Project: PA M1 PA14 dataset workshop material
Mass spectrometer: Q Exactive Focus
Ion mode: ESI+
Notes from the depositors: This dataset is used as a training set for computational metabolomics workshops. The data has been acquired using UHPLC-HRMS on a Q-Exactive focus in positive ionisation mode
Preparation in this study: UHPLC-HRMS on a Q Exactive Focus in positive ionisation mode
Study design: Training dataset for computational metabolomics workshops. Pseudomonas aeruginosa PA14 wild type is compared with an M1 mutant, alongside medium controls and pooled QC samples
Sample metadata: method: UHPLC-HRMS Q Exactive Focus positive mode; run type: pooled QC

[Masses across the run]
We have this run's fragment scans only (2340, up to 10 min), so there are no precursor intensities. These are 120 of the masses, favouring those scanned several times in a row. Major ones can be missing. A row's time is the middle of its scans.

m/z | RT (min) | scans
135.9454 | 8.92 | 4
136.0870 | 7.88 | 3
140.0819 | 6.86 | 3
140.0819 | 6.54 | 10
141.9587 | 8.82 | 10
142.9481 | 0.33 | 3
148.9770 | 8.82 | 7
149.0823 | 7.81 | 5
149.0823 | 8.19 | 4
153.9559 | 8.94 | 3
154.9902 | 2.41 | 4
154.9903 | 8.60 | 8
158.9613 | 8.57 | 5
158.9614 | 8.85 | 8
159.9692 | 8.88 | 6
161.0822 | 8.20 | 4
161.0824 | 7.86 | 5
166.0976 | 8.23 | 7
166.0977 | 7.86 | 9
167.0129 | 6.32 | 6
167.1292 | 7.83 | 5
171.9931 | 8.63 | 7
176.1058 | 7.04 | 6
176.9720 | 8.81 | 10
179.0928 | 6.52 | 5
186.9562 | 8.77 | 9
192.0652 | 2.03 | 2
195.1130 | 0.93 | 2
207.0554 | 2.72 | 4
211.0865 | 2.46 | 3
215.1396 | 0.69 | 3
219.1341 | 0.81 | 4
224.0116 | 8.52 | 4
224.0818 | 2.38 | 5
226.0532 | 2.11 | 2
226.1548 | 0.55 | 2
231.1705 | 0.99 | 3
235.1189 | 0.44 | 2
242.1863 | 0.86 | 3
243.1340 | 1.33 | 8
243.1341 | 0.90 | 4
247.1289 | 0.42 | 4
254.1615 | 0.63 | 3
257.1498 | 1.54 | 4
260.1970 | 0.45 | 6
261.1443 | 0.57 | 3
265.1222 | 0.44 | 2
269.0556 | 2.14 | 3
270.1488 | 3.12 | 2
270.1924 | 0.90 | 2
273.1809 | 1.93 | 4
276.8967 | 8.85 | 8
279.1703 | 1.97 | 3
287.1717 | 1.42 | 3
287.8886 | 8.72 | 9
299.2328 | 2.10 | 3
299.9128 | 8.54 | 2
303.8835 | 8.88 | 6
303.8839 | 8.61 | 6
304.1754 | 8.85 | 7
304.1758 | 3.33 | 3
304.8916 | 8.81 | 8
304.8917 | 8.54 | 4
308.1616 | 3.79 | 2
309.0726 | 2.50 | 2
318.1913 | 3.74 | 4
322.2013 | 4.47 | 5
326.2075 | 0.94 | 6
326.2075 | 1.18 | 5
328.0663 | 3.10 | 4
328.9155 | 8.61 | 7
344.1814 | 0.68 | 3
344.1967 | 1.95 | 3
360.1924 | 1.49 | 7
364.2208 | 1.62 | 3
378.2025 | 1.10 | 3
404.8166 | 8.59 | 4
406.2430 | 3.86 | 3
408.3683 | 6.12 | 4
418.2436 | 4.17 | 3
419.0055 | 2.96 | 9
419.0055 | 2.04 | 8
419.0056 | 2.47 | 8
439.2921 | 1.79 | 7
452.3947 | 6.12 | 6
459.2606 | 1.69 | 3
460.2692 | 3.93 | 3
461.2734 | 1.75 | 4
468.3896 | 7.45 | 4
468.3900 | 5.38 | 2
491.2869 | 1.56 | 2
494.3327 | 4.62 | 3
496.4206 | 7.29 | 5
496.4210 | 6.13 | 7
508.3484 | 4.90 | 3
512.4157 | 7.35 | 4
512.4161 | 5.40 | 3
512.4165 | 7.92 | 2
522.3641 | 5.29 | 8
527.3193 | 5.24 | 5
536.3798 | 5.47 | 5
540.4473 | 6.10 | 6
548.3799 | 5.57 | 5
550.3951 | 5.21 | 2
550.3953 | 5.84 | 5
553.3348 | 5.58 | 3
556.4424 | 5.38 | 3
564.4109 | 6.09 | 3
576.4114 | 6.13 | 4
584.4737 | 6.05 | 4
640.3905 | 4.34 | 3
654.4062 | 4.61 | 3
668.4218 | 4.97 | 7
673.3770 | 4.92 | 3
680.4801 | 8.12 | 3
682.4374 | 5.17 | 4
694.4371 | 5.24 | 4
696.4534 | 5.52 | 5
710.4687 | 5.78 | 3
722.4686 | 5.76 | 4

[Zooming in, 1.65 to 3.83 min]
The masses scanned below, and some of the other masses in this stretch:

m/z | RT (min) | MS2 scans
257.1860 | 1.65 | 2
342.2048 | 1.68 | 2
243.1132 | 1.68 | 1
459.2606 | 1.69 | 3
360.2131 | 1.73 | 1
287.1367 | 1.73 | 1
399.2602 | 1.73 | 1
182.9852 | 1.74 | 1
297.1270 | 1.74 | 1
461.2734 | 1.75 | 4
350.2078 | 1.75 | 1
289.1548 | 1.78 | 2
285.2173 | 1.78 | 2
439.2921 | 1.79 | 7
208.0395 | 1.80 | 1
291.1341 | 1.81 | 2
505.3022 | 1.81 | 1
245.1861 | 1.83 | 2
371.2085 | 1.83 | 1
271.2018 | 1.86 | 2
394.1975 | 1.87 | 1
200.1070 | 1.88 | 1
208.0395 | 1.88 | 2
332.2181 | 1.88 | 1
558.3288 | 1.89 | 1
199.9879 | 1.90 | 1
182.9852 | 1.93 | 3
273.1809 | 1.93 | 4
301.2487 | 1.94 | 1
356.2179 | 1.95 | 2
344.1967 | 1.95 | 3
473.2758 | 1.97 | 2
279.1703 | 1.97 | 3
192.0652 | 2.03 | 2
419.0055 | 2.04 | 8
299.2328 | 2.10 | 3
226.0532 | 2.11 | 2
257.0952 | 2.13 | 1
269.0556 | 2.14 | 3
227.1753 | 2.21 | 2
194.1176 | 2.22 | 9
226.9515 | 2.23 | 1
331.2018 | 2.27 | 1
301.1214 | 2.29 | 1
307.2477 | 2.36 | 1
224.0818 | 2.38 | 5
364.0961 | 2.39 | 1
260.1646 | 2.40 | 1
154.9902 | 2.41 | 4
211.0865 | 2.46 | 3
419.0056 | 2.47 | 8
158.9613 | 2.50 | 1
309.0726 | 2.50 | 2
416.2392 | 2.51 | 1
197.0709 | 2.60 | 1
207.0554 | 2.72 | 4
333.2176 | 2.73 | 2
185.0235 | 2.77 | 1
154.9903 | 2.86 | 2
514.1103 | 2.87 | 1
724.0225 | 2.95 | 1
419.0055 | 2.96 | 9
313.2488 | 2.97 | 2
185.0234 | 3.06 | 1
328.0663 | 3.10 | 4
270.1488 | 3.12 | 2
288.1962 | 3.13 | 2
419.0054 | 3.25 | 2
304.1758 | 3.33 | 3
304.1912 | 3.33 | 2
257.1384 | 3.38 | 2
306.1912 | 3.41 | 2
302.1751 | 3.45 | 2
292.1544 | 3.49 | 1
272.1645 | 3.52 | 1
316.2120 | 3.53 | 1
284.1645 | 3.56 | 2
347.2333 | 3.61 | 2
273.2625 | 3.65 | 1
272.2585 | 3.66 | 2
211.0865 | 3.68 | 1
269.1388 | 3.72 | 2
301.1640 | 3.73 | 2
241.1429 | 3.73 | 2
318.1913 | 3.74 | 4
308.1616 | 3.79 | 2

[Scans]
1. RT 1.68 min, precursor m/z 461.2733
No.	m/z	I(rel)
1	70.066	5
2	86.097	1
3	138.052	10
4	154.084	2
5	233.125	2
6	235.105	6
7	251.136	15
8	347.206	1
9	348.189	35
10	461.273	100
Ion C22H38N4NaO5+, likely [M+Na]+ of C22H38N4O5; structure open. Estimated probability 0.84.
Peak assignments:
- 461.273 = C22H38N4NaO5+ precursor
- 348.189 = C16H27N3NaO4+
- 235.105 = C10H16N2NaO3+
- 233.125 = C8H17N4O4+
- 154.084 = C6H13NNaO2+
- 138.052 = C5H9NNaO2+
- 70.066 = C4H8N+
Possible structures for C22H38N4O5 [M+Na]+ (probability):
- CC(C)CC(N)C(=O)N1CCCC1C(=O)N1CCCC1C(=O)NC(CC(C)C)C(=O)O, p=5%
- CCC(C)C(N)C(=O)N1CCCC1C(=O)N1CCCC1C(=O)NC(C(=O)O)C(C)CC (in silico), p=4%
- CCC(C)C(N)C(=O)N1CCCC1C(=O)N1CCCC1C(=O)NC(CC(C)C)C(=O)O (in silico), p=4%
- none of these, p=87%

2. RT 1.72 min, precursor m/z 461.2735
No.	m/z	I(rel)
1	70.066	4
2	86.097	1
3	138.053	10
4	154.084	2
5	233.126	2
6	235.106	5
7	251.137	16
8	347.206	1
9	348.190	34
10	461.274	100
Ion C22H38N4NaO5+, likely [M+Na]+ of C22H38N4O5; structure open. Estimated probability 0.84.
Peak assignments:
- 461.274 = C22H38N4NaO5+ precursor
- 348.190 = C16H27N3NaO4+
- 251.137 = C11H20N2NaO3+
- 235.106 = C10H16N2NaO3+
- 233.126 = C11H18N2NaO2+
- 154.084 = C6H13NNaO2+
- 138.053 = C5H9NNaO2+
- 70.066 = C4H8N+
Possible structures for C22H38N4O5 [M+Na]+ (probability):
- CC(C)CC(N)C(=O)N1CCCC1C(=O)N1CCCC1C(=O)NC(CC(C)C)C(=O)O, p=5%
- CCC(C)C(N)C(=O)N1CCCC1C(=O)N1CCCC1C(=O)NC(C(=O)O)C(C)CC (in silico), p=4%
- CCC(C)C(N)C(=O)N1CCCC1C(=O)N1CCCC1C(=O)NC(CC(C)C)C(=O)O (in silico), p=4%
- none of these, p=87%

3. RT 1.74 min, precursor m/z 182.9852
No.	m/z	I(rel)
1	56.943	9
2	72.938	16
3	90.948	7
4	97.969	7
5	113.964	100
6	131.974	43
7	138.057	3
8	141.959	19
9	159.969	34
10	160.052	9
Reads as inorganic or metal-containing ion. Estimated probability 0.80.

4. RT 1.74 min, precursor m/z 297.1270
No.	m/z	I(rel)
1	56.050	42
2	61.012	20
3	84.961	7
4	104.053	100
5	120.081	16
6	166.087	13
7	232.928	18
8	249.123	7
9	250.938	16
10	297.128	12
Tentatively H-Phe-Met-OH, CSCCC(NC(=O)C(N)Cc1ccccc1)C(=O)O or a related isomer (C14H20N2O3S, [M+H]+). A better scan would help confirm this. Estimated probability 0.67.
Peak assignments:
- 297.128 = C14H21N2O3S+ precursor
- 249.123 = C13H17N2O3+ (loss of CH4S)
- 166.087 = C9H12NO2+
- 120.081 = C8H10N+
- 104.053 = C4H10NS+
- 61.012 = C2H5S+
- 56.050 = C3H6N+

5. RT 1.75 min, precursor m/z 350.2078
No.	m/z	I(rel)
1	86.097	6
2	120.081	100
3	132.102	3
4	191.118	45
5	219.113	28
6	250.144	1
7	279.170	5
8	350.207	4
Ion C18H28N3O4+, likely [M+H]+ of C18H27N3O4; structure open. Estimated probability 0.98.
Peak assignments:
- 350.207 = C18H28N3O4+ precursor
- 279.170 = C15H23N2O3+ (loss of C3H5NO)
- 219.113 = C12H15N2O2+
- 191.118 = C11H15N2O+
- 120.081 = C8H10N+
- 86.097 = C5H12N+
Possible structures for C18H27N3O4 [M+H]+ (probability):
- Ala-Phe-Leu, CC(C)CC(NC(=O)C(Cc1ccccc1)NC(=O)C(C)N)C(=O)O, p=16%
- Ala-Phe-Ile, CCC(C)C(NC(=O)C(Cc1ccccc1)NC(=O)C(C)N)C(=O)O, p=12%
- none of these, p=72%

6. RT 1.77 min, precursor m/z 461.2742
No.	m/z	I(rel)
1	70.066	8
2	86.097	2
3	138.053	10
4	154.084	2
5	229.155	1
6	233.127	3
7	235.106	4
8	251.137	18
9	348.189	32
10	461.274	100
Ion C22H38N4NaO5+, likely [M+Na]+ of C22H38N4O5; structure open. Estimated probability 0.85.
Peak assignments:
- 461.274 = C22H38N4NaO5+ precursor
- 348.189 = C16H27N3NaO4+
- 251.137 = C11H20N2NaO3+
- 235.106 = C10H16N2NaO3+
- 233.127 = C11H18N2NaO2+
- 154.084 = C6H13NNaO2+
- 138.053 = C5H9NNaO2+
- 86.097 = C5H12N+
- 70.066 = C4H8N+
Possible structures for C22H38N4O5 [M+Na]+ (probability):
- CC(C)CC(N)C(=O)N1CCCC1C(=O)N1CCCC1C(=O)NC(CC(C)C)C(=O)O, p=5%
- CCC(C)C(N)C(=O)N1CCCC1C(=O)N1CCCC1C(=O)NC(C(=O)O)C(C)CC (in silico), p=4%
- CCC(C)C(N)C(=O)N1CCCC1C(=O)N1CCCC1C(=O)NC(CC(C)C)C(=O)O (in silico), p=4%
- none of these, p=87%

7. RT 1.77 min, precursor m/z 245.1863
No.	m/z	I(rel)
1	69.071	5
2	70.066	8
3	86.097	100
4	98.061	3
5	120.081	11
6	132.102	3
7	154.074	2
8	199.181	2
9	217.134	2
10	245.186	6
Tentatively H-Leu-Ile-OH, CCC(C)C(NC(=O)C(N)CC(C)C)C(=O)O or a related isomer (C12H24N2O3, [M+H]+). Estimated probability 0.57.
Peak assignments:
- 245.186 = C12H25N2O3+ precursor
- 120.081 = C8H10N+
- 86.097 = C5H12N+
- 70.066 = C4H8N+
- 69.071 = C5H9+

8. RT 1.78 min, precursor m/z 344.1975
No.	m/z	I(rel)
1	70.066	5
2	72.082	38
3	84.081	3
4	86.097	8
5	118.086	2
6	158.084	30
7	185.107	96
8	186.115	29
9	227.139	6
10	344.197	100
Ion C19H26N3O3+, likely [M+H]+ of C19H25N3O3; structure open. A better scan would help confirm this. Estimated probability 0.90.
Peak assignments:
- 344.197 = C19H26N3O3+ precursor
- 227.139 = C11H19N2O3+
- 186.115 = C12H14N2+•
- 185.107 = C12H13N2+
- 158.084 = C10H10N2+•
- 86.097 = C5H12N+
- 72.082 = C4H10N+
- 70.066 = C4H8N+
Possible structures for C19H25N3O3 [M+H]+ (probability):
- CCC(C)C(NC(=O)C1Cc2c([nH]c3ccccc23)C(C)N1)C(=O)O (in silico), p=9%
- CC(C)CC(NC(=O)C1Cc2c([nH]c3ccccc23)C(C)N1)C(=O)O (in silico), p=3%
- none of these, p=88%

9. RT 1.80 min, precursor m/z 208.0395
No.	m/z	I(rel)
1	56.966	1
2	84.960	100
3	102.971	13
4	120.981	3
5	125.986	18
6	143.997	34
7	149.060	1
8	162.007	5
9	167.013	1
Probably not a sample metabolite as such: calcium adduct ion, CaC7H10N3O2+. Estimated probability 0.80.

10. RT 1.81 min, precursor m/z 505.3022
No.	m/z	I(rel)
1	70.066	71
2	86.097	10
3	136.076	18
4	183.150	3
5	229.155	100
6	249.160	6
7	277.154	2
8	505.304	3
Tentatively CCC(C)C(NC(=O)C1CCCN1C(=O)C(NC(=O)C(N)Cc1ccc(O)cc1)C(C)CC)C(=O)O or a related isomer (C26H40N4O6, [M+H]+). Estimated probability 0.53.
Peak assignments:
- 505.304 = C26H41N4O6+ precursor
- 249.160 = C14H21N2O2+
- 229.155 = C11H21N2O3+
- 136.076 = C8H10NO+
- 86.097 = C5H12N+
- 70.066 = C4H8N+

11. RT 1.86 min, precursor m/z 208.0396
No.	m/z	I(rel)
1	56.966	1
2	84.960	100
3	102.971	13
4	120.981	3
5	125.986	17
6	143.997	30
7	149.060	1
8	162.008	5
Probably not a sample metabolite as such: calcium adduct ion, CaC7H10N3O2+. Estimated probability 0.80.

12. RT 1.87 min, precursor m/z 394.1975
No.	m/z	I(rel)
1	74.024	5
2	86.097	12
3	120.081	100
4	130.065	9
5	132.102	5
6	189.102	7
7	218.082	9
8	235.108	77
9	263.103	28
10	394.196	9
Ion C19H28N3O6+, likely [M+H]+ of C19H27N3O6; structure open. Estimated probability 0.98. Class: Polypeptides.
Peak assignments:
- 394.196 = C19H28N3O6+ precursor
- 263.103 = C13H15N2O4+
- 235.108 = C12H15N2O3+
- 218.082 = C12H12NO3+
- 189.102 = C11H13N2O+
- 132.102 = C6H14NO2+
- 130.065 = C9H8N+
- 120.081 = C8H10N+
- 86.097 = C5H12N+
- 74.024 = C2H4NO2+

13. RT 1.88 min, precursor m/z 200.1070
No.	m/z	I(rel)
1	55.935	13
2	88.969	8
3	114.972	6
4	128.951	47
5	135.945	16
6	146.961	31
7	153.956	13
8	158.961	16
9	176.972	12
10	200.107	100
The ion is C13H14NO+. A better scan would help confirm this. Some main peaks are unassigned, so the spectrum may be mixed.

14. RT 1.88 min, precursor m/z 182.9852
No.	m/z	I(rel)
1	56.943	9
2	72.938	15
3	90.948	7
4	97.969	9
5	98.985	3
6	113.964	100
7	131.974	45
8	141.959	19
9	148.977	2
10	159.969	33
Reads as inorganic or metal-containing ion. Estimated probability 0.80.

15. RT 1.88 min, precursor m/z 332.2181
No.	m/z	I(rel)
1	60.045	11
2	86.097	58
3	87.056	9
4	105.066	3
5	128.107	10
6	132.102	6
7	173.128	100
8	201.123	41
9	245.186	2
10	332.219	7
Ion C15H30N3O5+, likely [M+H]+ of C15H29N3O5; structure open. Estimated probability 1.00.
Peak assignments:
- 332.219 = C15H30N3O5+ precursor
- 201.123 = C9H17N2O3+
- 173.128 = C8H17N2O2+
- 132.102 = C6H14NO2+
- 128.107 = C7H14NO+
- 87.056 = C3H7N2O+
- 86.097 = C5H12N+
- 60.045 = C2H6NO+
Possible structures for C15H29N3O5 [M+H]+ (probability):
- Ser-Ile-Ile, CCC(C)C(NC(=O)C(NC(=O)C(N)CO)C(C)CC)C(=O)O, p=16%
- Ser-Ile-Leu, CCC(C)C(NC(=O)C(N)CO)C(=O)NC(CC(C)C)C(=O)O, p=10%
- Ser-Leu-Leu, CC(C)CC(NC(=O)C(CC(C)C)NC(=O)C(N)CO)C(=O)O, p=4%
- Ser-Leu-Ile, CCC(C)C(NC(=O)C(CC(C)C)NC(=O)C(N)CO)C(=O)O, p=4%
- none of these, p=66%

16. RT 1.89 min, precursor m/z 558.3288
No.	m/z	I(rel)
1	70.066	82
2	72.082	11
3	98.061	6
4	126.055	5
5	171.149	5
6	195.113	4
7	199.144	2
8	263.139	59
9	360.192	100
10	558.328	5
Likely CC(C)C(N)C(=O)NC(C(=O)N1CCCC1C(=O)N1CCCC1C(=O)NC(Cc1ccccc1)C(=O)O)C(C)C or a close isomer (C29H43N5O6, [M+H]+). Estimated probability 0.77. Class: Polypeptides.
Peak assignments:
- 558.328 = C29H44N5O6+ precursor
- 360.192 = C19H26N3O4+
- 263.139 = C14H19N2O3+
- 171.149 = C9H19N2O+
- 126.055 = C6H8NO2+
- 98.061 = C5H8NO+
- 72.082 = C4H10N+
- 70.066 = C4H8N+

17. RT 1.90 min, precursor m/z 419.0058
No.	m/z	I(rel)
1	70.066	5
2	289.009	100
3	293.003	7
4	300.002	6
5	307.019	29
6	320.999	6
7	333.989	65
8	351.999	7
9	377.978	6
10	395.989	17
Probably not a sample metabolite as such: iron adduct ion, FeC17H15O9+. Estimated probability 0.53.

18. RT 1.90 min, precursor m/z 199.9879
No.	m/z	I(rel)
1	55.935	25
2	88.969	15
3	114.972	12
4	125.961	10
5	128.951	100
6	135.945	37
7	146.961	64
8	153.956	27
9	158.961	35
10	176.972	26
Reads as inorganic or metal-containing ion. Estimated probability 0.80.

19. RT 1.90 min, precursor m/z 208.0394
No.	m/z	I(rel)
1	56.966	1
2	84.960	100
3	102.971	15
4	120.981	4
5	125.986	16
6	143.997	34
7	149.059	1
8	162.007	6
Probably not a sample metabolite as such: calcium adduct ion, CaC7H10N3O2+. Estimated probability 0.80.

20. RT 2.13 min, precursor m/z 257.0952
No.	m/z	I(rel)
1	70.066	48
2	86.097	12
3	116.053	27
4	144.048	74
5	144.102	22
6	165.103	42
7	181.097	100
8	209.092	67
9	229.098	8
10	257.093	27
Ion formula probably C11H17N2O3S+. Estimated probability 0.70.
Peak assignments:
- 257.093 = C11H17N2O3S+ precursor
- 209.092 = C10H13N2O3+ (loss of CH4S)
- 181.097 = C9H13N2O2+ (loss of C2H4OS)
- 165.103 = C9H13N2O+ (loss of C2H4O2S)
- 144.102 = C7H14NO2+
- 144.048 = C6H10NOS+
- 116.053 = C5H10NS+
- 86.097 = C5H12N+
- 70.066 = C4H8N+
Possible structures for C11H16N2O3S [M+H]+ (probability):
- Ozolinone, CN1C(=O)C(N2CCCCC2)SC1=CC(=O)O, p=20%
- none of these, p=80%

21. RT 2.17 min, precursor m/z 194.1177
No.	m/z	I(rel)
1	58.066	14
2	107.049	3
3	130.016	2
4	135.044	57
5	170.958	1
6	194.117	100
[M]+ of C11H16NO2; best candidate, uncertain: (4-carboxyphenyl)methyl-trimethylazanium, C[N+](C)(C)Cc1ccc(C(=O)O)cc1. Estimated probability 0.58.
Peak assignments:
- 194.117 = C11H16NO2+ precursor
- 135.044 = C8H7O2+ (loss of C3H9N)
- 107.049 = C7H7O+ (loss of C4H9NO)
- 58.066 = C3H8N+
Possible structures for C11H16NO2 [M]+ (probability):
- (4-carboxyphenyl)methyl-trimethylazanium, C[N+](C)(C)Cc1ccc(C(=O)O)cc1, p=58%
- (3-carboxyphenyl)methyl-trimethylazanium, C[N+](C)(C)Cc1cccc(C(=O)O)c1, p=6%
- none of these, p=36%

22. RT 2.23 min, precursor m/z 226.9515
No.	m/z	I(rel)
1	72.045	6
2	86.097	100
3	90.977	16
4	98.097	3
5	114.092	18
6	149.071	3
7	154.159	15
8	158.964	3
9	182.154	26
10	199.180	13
Unknown.

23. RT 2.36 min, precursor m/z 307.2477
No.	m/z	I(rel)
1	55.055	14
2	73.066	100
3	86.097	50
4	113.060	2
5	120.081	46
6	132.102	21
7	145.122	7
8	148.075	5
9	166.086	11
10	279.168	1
Low-mass fragments fit 120.081 C8H10N+, 86.097 C5H12N+. Possible markers: 120.081 (phenylalanine immonium), 86.097 (leucine or isoleucine immonium).

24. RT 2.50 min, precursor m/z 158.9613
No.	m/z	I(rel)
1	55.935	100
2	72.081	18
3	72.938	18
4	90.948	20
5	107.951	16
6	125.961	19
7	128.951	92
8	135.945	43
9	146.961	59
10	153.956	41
Reads as salt cluster ion. Estimated probability 0.80.

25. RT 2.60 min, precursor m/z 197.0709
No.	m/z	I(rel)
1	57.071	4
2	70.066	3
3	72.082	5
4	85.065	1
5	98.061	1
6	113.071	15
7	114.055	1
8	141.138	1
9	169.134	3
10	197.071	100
Low-mass fragments fit 85.065 C5H9O+, 70.066 C4H8N+. Possible markers: 70.066 (proline immonium).

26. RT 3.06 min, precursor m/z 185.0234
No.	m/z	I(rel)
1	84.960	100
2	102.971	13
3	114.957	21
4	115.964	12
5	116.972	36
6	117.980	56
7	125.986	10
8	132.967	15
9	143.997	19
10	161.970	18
Reads as inorganic or metal-containing ion. Estimated probability 0.80.

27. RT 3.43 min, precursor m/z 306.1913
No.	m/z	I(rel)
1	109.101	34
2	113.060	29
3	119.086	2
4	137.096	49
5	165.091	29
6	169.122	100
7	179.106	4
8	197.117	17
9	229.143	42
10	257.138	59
The ion is C14H28NO6+. Estimated probability 1.00.
Peak assignments:
- 257.138 = C13H21O5+
- 229.143 = C12H21O4+ (loss of C2H7NO2)
- 197.117 = C11H17O3+
- 169.122 = C10H17O2+
- 165.091 = C10H13O2+
- 137.096 = C9H13O+
- 113.060 = C6H9O2+
- 109.101 = C8H13+

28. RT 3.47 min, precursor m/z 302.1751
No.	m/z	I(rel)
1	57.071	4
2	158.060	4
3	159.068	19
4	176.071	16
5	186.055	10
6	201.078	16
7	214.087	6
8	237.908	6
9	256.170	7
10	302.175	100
Ion C18H24NO3+, likely [M+H]+ of C18H23NO3; structure open. Estimated probability 0.97. Class: Quinolines and derivatives.
Peak assignments:
- 302.175 = C18H24NO3+ precursor
- 256.170 = C17H22NO+ (loss of CH2O2)
- 214.087 = C13H12NO2+ (loss of C5H12O)
- 201.078 = C12H11NO2+•
- 186.055 = C11H8NO2+
- 176.071 = C10H10NO2+
- 159.068 = C10H9NO+•
- 158.060 = C10H8NO+
- 57.071 = C4H9+

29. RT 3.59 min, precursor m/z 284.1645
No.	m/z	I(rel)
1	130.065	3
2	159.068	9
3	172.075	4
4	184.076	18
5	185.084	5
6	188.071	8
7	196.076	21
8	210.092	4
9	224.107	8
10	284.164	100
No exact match. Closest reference: HMHQ-N-oxide:db, CCCCC=CCc1c(C)c(O)c2ccccc2[n+]1[O-] ([M+H]+ 272.1645), shifted by +12.0000 (+C). 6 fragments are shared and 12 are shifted. So [M+H]+ of C18H21NO2. The link is tentative.
Peak assignments:
- 284.164 = C18H22NO2+ precursor
- 224.107 = C15H14NO+ (loss of C3H8O)
- 210.092 = C14H12NO+ (loss of C4H10O)
- 196.076 = C13H10NO+ (loss of C5H12O)
- 188.071 = C11H10NO2+ (loss of C7H12)
- 185.084 = C12H11NO+•
- 184.076 = C12H10NO+
- 172.075 = C11H10NO+
- 159.068 = C10H9NO+•
- 130.065 = C9H8N+

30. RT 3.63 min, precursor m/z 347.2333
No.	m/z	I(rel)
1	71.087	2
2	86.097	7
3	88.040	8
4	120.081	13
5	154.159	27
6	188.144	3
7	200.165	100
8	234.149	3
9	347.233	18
Ion formula probably C20H31N2O3+. Estimated probability 0.57.
Peak assignments:
- 347.233 = C20H31N2O3+ precursor
- 200.165 = C11H22NO2+
- 154.159 = C10H20N+
- 120.081 = C8H10N+
- 88.040 = C3H6NO2+
- 86.097 = C5H12N+

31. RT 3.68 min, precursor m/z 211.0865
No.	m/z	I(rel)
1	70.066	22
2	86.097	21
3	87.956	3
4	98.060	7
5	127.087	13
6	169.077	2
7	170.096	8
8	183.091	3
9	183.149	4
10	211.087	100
Ion formula probably C13H11N2O+. The call may need more than this one scan.

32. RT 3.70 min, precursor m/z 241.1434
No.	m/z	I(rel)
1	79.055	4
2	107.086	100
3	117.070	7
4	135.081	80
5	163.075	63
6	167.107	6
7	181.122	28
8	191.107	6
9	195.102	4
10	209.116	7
The ion is C13H21O4+. Estimated probability 0.99.
Peak assignments:
- 195.102 = C11H15O3+ (loss of C2H6O)
- 191.107 = C12H15O2+
- 181.122 = C11H17O2+ (loss of C2H4O2)
- 167.107 = C10H15O2+ (loss of C3H6O2)
- 163.075 = C10H11O2+
- 135.081 = C9H11O+
- 117.070 = C9H9+
- 107.086 = C8H11+

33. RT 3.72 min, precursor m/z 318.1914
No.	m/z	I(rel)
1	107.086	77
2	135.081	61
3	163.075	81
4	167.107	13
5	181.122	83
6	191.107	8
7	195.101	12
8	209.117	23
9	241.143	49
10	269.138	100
The ion is C15H28NO6+. Estimated probability 0.96.
Peak assignments:
- 269.138 = C14H21O5+
- 241.143 = C13H21O4+ (loss of C2H7NO2)
- 209.117 = C12H17O3+
- 191.107 = C12H15O2+
- 181.122 = C11H17O2+
- 167.107 = C10H15O2+
- 163.075 = C10H11O2+
- 135.081 = C9H11O+
- 107.086 = C8H11+

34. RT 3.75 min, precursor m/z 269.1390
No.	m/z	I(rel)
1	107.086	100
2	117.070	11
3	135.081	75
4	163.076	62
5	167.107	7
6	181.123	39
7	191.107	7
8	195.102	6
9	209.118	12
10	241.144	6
The ion is C14H21O5+. Estimated probability 1.00.
Peak assignments:
- 241.144 = C13H21O4+ (loss of CO)
- 209.118 = C12H17O3+ (loss of C2H4O2)
- 195.102 = C11H15O3+ (loss of C3H6O2)
- 191.107 = C12H15O2+ (loss of C2H6O3)
- 181.123 = C11H17O2+ (loss of C3H4O3)
- 167.107 = C10H15O2+
- 163.076 = C10H11O2+
- 135.081 = C9H11O+
- 117.070 = C9H9+
- 107.086 = C8H11+

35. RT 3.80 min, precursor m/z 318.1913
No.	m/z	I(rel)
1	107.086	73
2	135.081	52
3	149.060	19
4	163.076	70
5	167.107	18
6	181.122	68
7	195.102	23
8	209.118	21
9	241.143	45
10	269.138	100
Ion C15H28NO6+, likely [M+NH4]+ of C15H24O6; structure open. Estimated probability 0.94.
Peak assignments:
- 269.138 = C14H21O5+
- 241.143 = C13H21O4+ (loss of C2H7NO2)
- 209.118 = C12H17O3+
- 181.122 = C11H17O2+
- 167.107 = C10H15O2+
- 163.076 = C10H11O2+
- 149.060 = C9H9O2+
- 135.081 = C9H11O+
- 107.086 = C8H11+

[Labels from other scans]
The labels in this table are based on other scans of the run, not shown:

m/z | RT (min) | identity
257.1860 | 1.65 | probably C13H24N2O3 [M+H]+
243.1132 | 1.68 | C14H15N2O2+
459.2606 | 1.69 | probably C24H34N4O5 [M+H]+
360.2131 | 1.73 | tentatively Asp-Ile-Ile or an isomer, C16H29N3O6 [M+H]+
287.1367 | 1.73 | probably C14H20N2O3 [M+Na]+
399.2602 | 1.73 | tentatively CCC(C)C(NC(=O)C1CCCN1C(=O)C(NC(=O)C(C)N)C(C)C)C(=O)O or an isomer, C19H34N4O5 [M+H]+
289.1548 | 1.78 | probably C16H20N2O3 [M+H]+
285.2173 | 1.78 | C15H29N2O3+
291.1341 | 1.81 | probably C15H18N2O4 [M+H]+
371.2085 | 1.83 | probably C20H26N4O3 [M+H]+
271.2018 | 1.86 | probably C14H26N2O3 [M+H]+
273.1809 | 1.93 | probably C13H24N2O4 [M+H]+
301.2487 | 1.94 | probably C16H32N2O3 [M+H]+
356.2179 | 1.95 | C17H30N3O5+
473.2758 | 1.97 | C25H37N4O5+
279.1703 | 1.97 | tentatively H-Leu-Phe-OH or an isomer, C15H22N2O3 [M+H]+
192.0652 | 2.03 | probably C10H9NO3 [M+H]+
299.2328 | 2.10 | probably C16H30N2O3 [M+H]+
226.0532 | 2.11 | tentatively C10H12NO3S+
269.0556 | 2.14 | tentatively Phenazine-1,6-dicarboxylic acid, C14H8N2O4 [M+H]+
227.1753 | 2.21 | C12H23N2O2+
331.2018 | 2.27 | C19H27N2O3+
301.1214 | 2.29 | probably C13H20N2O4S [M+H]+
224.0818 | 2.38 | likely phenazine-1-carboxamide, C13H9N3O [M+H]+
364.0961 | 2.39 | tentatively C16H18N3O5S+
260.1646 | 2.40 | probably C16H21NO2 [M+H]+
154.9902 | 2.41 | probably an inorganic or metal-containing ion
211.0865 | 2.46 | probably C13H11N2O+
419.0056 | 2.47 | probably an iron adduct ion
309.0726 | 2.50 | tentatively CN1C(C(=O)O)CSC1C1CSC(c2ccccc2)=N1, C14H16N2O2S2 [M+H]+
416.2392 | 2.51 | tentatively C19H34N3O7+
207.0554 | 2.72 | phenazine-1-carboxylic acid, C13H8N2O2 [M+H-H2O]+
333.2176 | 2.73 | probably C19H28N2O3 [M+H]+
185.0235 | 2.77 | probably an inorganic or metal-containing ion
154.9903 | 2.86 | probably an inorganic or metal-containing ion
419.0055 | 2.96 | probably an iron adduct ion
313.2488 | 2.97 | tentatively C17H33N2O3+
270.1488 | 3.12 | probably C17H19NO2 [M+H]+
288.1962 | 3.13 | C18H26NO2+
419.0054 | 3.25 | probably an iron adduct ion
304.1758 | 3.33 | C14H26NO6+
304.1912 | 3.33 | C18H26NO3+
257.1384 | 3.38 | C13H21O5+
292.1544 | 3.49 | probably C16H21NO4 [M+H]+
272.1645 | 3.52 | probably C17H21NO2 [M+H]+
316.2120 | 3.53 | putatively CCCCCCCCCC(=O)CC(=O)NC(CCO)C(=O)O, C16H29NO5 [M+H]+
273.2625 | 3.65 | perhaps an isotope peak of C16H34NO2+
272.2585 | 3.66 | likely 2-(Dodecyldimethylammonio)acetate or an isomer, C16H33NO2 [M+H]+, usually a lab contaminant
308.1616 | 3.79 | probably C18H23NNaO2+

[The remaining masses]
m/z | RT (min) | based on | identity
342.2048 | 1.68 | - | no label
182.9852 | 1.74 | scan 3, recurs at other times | probably an inorganic or metal-containing ion (perhaps background, or a peak's tail)
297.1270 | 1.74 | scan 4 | tentatively H-Phe-Met-OH or an isomer, C14H20N2O3S [M+H]+
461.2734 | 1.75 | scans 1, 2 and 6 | probably C22H38N4O5 [M+Na]+
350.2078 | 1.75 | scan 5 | probably C18H27N3O4 [M+H]+
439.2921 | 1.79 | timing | probably [M+H]+ of the molecule that gives 461.2734 (C22H38N4O5)
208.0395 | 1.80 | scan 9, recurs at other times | probably a calcium adduct ion (perhaps background, or a peak's tail)
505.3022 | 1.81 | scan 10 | tentatively CCC(C)C(NC(=O)C1CCCN1C(=O)C(NC(=O)C(N)Cc1ccc(O)cc1)C(C)CC)C(=O)O or an isomer, C26H40N4O6 [M+H]+
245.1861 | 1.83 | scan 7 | tentatively H-Leu-Ile-OH or an isomer, C12H24N2O3 [M+H]+
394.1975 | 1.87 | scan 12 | probably C19H27N3O6 [M+H]+
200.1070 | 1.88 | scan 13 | probably C13H14NO+ (the spectrum may be mixed)
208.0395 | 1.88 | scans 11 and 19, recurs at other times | probably a calcium adduct ion (perhaps background, or a peak's tail)
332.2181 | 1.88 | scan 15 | probably C15H29N3O5 [M+H]+
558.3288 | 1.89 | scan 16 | likely CC(C)C(N)C(=O)NC(C(=O)N1CCCC1C(=O)N1CCCC1C(=O)NC(Cc1ccccc1)C(=O)O)C(C)C or an isomer, C29H43N5O6 [M+H]+
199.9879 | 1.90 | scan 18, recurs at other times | probably an inorganic or metal-containing ion (perhaps background, or a peak's tail)
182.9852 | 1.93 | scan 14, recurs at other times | probably an inorganic or metal-containing ion (perhaps background, or a peak's tail)
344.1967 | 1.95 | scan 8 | probably C19H25N3O3 [M+H]+
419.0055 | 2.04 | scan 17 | probably an iron adduct ion
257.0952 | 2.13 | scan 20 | tentatively C11H17N2O3S+
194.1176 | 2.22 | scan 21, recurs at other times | tentatively (4-carboxyphenyl)methyl-trimethylazanium, C11H16NO2 [M]+, usually a lab contaminant (perhaps background, or a peak's tail)
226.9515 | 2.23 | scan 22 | no label
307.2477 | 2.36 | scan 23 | no label
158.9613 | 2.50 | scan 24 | probably a salt cluster ion
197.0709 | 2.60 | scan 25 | no label
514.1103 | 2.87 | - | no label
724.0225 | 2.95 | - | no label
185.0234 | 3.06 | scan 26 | probably an inorganic or metal-containing ion
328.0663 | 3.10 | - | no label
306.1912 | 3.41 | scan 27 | C14H28NO6+
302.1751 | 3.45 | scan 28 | probably C18H23NO3 [M+H]+
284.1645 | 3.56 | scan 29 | probably C18H21NO2 [M+H]+
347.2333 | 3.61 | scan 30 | tentatively C20H31N2O3+
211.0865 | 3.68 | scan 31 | tentatively C13H11N2O+
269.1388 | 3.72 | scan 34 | C14H21O5+
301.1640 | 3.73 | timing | probably [M+H]+ of the molecule that gives 318.1913 (C15H24O6)
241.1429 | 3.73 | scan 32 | C13H21O4+
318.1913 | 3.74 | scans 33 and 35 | probably C15H24O6 [M+NH4]+

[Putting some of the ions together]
- At 1.75 min, 2 masses probably come from one molecule, C22H38N4O5: 461.2734 [M+Na]+ and 439.2921 [M+H]+.
- At 3.74 min, 2 masses probably come from one molecule, C15H24O6: 318.1913 [M+NH4]+ and 301.1640 [M+H]+.